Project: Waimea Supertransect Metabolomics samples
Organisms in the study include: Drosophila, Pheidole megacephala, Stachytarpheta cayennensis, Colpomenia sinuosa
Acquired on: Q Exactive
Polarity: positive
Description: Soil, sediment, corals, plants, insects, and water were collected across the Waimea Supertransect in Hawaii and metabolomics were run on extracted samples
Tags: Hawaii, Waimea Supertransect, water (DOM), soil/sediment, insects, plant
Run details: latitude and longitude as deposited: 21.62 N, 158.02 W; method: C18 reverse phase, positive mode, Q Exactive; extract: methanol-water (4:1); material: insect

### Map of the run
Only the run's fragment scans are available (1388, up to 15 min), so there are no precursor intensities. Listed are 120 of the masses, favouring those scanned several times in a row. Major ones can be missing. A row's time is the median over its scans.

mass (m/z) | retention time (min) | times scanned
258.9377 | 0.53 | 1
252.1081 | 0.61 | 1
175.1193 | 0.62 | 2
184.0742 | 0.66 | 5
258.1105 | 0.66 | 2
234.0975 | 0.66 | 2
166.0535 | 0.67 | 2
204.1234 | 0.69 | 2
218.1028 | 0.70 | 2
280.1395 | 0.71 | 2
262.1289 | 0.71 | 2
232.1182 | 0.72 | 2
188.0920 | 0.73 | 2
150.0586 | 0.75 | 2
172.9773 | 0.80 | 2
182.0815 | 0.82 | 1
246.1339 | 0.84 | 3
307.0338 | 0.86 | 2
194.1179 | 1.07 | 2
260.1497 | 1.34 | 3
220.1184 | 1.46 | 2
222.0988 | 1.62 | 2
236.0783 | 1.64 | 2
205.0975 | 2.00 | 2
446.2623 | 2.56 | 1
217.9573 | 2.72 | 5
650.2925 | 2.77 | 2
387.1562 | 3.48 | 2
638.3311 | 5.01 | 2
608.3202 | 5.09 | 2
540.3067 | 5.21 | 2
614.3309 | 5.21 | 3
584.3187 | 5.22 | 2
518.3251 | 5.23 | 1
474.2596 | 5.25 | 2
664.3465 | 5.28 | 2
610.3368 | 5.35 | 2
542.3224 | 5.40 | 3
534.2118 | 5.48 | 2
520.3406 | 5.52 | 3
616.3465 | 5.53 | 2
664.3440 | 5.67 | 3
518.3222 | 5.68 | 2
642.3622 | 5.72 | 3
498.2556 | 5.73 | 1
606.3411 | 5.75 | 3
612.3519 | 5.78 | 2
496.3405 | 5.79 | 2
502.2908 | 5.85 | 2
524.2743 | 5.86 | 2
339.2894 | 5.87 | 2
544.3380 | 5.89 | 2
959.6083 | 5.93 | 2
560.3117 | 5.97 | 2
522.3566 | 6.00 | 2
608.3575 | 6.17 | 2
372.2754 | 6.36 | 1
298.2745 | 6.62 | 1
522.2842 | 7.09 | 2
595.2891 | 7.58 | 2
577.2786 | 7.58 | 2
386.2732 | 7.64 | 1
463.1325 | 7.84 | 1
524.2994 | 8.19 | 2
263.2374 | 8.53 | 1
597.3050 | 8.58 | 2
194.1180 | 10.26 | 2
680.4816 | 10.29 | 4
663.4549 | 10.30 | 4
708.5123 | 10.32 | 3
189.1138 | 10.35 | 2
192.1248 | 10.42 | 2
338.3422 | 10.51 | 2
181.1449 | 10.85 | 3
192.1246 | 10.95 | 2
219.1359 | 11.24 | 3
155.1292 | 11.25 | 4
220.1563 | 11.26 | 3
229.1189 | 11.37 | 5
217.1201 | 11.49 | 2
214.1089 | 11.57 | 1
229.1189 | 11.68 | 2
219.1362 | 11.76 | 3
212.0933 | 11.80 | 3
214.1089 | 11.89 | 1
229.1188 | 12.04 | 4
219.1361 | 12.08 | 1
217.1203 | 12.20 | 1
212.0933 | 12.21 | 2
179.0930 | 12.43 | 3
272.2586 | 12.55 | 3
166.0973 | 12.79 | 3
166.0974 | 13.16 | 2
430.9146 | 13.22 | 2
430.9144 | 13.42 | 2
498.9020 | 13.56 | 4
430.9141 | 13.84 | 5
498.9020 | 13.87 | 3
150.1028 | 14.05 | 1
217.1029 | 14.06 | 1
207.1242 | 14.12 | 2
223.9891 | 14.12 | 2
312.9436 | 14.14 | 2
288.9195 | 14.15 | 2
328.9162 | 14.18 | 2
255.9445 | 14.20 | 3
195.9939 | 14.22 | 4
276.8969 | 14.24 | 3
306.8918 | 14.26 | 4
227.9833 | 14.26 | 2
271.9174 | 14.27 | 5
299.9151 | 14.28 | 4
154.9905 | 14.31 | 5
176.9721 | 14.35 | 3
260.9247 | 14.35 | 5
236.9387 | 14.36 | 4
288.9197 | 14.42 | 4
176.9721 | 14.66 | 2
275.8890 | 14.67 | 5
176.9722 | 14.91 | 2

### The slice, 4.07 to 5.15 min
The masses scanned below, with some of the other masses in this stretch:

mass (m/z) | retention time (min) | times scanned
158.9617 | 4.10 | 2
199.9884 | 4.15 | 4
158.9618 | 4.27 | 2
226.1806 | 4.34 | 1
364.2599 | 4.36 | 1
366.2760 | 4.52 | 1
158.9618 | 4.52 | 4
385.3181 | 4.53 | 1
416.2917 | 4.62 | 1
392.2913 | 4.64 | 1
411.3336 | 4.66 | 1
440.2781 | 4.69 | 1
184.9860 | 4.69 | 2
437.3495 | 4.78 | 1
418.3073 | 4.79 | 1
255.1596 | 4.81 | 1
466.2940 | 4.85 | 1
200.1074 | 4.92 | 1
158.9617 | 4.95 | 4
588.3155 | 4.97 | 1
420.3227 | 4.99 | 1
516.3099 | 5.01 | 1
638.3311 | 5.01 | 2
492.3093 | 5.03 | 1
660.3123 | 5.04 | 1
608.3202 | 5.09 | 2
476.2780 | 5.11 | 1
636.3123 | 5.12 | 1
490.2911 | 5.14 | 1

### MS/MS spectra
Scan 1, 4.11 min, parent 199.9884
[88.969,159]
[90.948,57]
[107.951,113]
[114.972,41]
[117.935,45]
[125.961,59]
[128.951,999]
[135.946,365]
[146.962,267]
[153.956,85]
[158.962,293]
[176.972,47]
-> Reads as inorganic or metal-containing ion. Estimated probability 0.80.

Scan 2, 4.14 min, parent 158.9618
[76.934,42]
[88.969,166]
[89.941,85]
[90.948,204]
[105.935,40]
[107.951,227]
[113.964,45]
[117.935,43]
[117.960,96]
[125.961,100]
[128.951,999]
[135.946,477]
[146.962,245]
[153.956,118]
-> Reads as salt cluster ion. Estimated probability 0.80.

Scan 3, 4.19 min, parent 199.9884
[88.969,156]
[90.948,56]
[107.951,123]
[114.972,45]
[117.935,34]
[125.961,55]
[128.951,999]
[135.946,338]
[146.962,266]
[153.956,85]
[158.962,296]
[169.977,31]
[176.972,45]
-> Reads as inorganic or metal-containing ion. Estimated probability 0.80.

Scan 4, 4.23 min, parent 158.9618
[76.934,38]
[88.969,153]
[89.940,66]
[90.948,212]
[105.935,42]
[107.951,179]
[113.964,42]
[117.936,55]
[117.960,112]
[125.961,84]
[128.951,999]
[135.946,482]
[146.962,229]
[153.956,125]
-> Reads as salt cluster ion. Estimated probability 0.80.

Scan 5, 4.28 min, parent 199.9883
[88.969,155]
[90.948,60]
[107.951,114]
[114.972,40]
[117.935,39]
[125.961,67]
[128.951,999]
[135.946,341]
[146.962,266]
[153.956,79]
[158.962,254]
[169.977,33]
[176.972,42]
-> Reads as inorganic or metal-containing ion. Estimated probability 0.80.

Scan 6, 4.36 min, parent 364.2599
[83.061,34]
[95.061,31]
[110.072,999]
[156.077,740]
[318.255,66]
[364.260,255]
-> A weak lead: FA 14:1 amide of histidine, C20H33N3O3, [M+H]+. Estimated probability 0.61.
Peak formulas, by exact mass: 364.260: C20H34N3O3+ precursor; 318.255: C19H32N3O+ (loss of CH2O2); 156.077: C6H10N3O2+; 110.072: C5H8N3+

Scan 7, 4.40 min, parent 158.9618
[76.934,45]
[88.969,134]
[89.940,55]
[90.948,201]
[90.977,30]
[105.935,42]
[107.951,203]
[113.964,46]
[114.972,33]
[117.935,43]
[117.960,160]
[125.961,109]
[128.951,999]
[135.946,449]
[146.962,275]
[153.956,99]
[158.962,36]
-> Reads as salt cluster ion. Estimated probability 0.80.

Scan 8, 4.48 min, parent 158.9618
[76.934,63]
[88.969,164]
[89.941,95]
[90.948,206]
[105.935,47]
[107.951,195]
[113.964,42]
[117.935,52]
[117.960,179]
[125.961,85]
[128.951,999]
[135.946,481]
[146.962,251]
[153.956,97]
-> Reads as salt cluster ion. Estimated probability 0.80.

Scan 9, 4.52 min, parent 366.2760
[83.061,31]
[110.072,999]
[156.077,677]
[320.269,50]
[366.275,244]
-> Ion C20H36N3O3+, likely [M+H]+ of C20H35N3O3; structure open. Estimated probability 1.00. Likely class: Carboxylic acids and derivatives.
Peak formulas, by exact mass: 366.275: C20H36N3O3+ precursor; 156.077: C6H10N3O2+; 110.072: C5H8N3+
Chance of each structure for C20H35N3O3 [M+H]+: C14:0 N-Acyl Histidine, CCCCCCCCCCCCCC(=O)NC(Cc1cnc[nH]1)C(=O)O, p=14%; not listed, p=86%

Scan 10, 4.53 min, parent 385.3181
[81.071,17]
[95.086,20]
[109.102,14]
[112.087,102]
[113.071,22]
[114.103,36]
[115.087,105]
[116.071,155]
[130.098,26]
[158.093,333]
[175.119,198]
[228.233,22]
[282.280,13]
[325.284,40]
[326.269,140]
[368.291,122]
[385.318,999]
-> Ion C20H41N4O3+, likely [M+H]+ of C20H40N4O3; structure open. Estimated probability 0.99. Likely class: Carboxylic acids and derivatives.
Peak formulas, by exact mass: 385.318: C20H41N4O3+ precursor; 368.291: C20H38N3O3+ (loss of NH3); 228.233: C14H30NO+; 175.119: C6H15N4O2+; 158.093: C6H12N3O2+; 130.098: C5H12N3O+; 116.071: C5H10NO2+; 115.087: C5H11N2O+; 114.103: C5H12N3+; 113.071: C5H9N2O+; 112.087: C5H10N3+; 109.102: C8H13+; 95.086: C7H11+; 81.071: C6H9+
Chance of each structure for C20H40N4O3 [M+H]+: C14:0 N-Acyl Arginine, CCCCCCCCCCCCCC(=O)NC(CCCN=C(N)N)C(=O)O, p=21%; not listed, p=79%

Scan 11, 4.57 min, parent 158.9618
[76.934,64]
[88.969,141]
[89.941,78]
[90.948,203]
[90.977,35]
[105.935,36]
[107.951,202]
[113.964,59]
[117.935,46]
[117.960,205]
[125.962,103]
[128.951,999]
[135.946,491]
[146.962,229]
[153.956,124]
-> Reads as salt cluster ion. Estimated probability 0.80.

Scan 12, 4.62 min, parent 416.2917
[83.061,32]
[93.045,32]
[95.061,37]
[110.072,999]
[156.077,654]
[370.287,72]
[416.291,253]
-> Ion C24H38N3O3+, likely [M+H]+ of C24H37N3O3; structure open. Estimated probability 0.99. Likely class: Carboxylic acids and derivatives.
Peak formulas, by exact mass: 416.291: C24H38N3O3+ precursor; 370.287: C23H36N3O+ (loss of CH2O2); 156.077: C6H10N3O2+; 110.072: C5H8N3+

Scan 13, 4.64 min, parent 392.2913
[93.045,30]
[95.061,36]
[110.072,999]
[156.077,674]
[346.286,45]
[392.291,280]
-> Ion C22H38N3O3+, likely [M+H]+ of C22H37N3O3; structure open. Estimated probability 1.00. Likely class: Carboxylic acids and derivatives.
Peak formulas, by exact mass: 392.291: C22H38N3O3+ precursor; 346.286: C21H36N3O+ (loss of CH2O2); 156.077: C6H10N3O2+; 110.072: C5H8N3+

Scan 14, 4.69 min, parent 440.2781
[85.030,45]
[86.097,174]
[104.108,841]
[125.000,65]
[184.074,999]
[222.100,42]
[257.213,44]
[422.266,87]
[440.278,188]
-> lysophosphatidylcholine; LPC 12:0; C20H42NO7P; [M+H]+.
Peak formulas, by exact mass: 440.278: C20H43NO7P+ precursor; 184.074: C5H15NO4P+; 125.000: C2H6O4P+; 104.108: C5H14NO+; 86.097: C5H12N+; 85.030: C4H5O2+

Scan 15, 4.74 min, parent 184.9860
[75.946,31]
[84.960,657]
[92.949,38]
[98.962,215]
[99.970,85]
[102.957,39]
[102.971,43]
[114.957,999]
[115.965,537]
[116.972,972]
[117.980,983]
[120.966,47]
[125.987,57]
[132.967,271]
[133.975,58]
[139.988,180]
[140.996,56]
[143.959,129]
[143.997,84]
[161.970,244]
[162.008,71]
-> Reads as inorganic or metal-containing ion. Estimated probability 0.80.

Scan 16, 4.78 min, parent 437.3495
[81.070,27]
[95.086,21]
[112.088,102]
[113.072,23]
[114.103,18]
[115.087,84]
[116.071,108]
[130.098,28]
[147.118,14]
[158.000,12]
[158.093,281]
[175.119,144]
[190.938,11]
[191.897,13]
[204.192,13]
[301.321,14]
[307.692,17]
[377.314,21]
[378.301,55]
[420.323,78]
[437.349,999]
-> Ion C24H45N4O3+, likely [M+H]+ of C24H44N4O3; structure open. Estimated probability 0.95. Likely class: Carboxylic acids and derivatives.
Peak formulas, by exact mass: 437.349: C24H45N4O3+ precursor; 420.323: C24H42N3O3+ (loss of NH3); 175.119: C6H15N4O2+; 158.093: C6H12N3O2+; 147.118: C11H15+; 130.098: C5H12N3O+; 116.071: C5H10NO2+; 115.087: C5H11N2O+; 114.103: C5H12N3+; 113.072: C5H9N2O+; 112.088: C5H10N3+; 95.086: C7H11+; 81.070: C6H9+

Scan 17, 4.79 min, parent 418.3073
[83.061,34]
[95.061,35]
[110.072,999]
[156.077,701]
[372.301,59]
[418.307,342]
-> Ion C24H40N3O3+, likely [M+H]+ of C24H39N3O3; structure open. Estimated probability 0.99. Likely class: Carboxylic acids and derivatives.
Peak formulas, by exact mass: 418.307: C24H40N3O3+ precursor; 372.301: C23H38N3O+ (loss of CH2O2); 156.077: C6H10N3O2+; 110.072: C5H8N3+

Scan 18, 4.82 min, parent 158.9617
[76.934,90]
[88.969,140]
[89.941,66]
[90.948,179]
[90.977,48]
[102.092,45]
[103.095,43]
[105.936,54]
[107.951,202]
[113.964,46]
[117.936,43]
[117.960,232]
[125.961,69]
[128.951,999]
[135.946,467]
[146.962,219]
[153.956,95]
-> Reads as salt cluster ion. Estimated probability 0.80.

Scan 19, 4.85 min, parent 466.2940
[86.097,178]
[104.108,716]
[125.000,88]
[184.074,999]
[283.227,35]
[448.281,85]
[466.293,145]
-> Level 3: LPC 14:1 | C22H44NO7P | [M+H]+.
Peak formulas, by exact mass: 466.293: C22H45NO7P+ precursor; 184.074: C5H15NO4P+; 125.000: C2H6O4P+; 104.108: C5H14NO+; 86.097: C5H12N+

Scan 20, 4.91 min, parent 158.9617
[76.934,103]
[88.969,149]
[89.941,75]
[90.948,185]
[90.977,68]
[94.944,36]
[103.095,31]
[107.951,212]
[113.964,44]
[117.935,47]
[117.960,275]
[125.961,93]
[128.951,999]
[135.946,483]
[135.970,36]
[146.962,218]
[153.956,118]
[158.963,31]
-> Reads as salt cluster ion. Estimated probability 0.80.

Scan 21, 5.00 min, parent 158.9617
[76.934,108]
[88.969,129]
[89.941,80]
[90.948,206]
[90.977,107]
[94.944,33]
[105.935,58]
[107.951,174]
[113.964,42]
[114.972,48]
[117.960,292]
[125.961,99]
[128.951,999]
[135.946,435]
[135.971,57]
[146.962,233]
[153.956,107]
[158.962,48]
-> Reads as salt cluster ion. Estimated probability 0.80.

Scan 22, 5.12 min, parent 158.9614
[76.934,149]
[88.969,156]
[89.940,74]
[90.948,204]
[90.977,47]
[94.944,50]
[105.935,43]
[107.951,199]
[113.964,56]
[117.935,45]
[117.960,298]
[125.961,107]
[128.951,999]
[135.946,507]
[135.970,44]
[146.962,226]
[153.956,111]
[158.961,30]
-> Reads as salt cluster ion. Estimated probability 0.80.

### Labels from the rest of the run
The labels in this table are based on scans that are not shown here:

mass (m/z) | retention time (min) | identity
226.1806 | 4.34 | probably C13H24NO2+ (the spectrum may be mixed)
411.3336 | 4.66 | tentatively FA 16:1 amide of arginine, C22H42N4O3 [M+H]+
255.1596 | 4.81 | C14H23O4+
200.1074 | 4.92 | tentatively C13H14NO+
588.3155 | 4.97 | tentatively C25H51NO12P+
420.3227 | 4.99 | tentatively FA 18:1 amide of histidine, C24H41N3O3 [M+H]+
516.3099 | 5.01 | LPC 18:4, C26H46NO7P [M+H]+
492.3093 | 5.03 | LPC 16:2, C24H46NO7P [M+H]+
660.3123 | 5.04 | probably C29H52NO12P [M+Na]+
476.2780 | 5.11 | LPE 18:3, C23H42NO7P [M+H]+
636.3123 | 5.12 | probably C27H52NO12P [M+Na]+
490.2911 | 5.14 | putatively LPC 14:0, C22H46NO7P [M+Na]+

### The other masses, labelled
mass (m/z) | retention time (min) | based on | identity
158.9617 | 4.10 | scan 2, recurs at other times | probably a salt cluster ion (perhaps background, or a peak's tail)
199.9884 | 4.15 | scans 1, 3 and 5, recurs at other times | probably an inorganic or metal-containing ion (perhaps background, or a peak's tail)
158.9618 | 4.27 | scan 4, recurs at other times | probably a salt cluster ion (perhaps background, or a peak's tail)
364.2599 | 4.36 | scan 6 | tentatively FA 14:1 amide of histidine, C20H33N3O3 [M+H]+
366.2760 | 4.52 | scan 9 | probably C20H35N3O3 [M+H]+
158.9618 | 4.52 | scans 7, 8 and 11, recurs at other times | probably a salt cluster ion (perhaps background, or a peak's tail)
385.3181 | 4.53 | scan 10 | probably C20H40N4O3 [M+H]+
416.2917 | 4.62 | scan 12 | probably C24H37N3O3 [M+H]+
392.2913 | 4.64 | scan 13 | probably C22H37N3O3 [M+H]+
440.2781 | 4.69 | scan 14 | LPC 12:0, C20H42NO7P [M+H]+
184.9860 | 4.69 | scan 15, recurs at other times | probably an inorganic or metal-containing ion (perhaps background, or a peak's tail)
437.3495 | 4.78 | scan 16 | probably C24H44N4O3 [M+H]+
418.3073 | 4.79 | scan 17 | probably C24H39N3O3 [M+H]+
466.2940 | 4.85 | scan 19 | LPC 14:1, C22H44NO7P [M+H]+
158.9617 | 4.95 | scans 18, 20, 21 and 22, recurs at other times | probably a salt cluster ion (perhaps background, or a peak's tail)
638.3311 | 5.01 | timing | probably [M+H]+ of the molecule that gives 660.3123 (C29H52NO12P)
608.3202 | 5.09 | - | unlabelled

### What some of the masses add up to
- At 5.04 min, 2 masses probably come from one molecule, C29H52NO12P: 660.3123 [M+Na]+ and 638.3311 [M+H]+.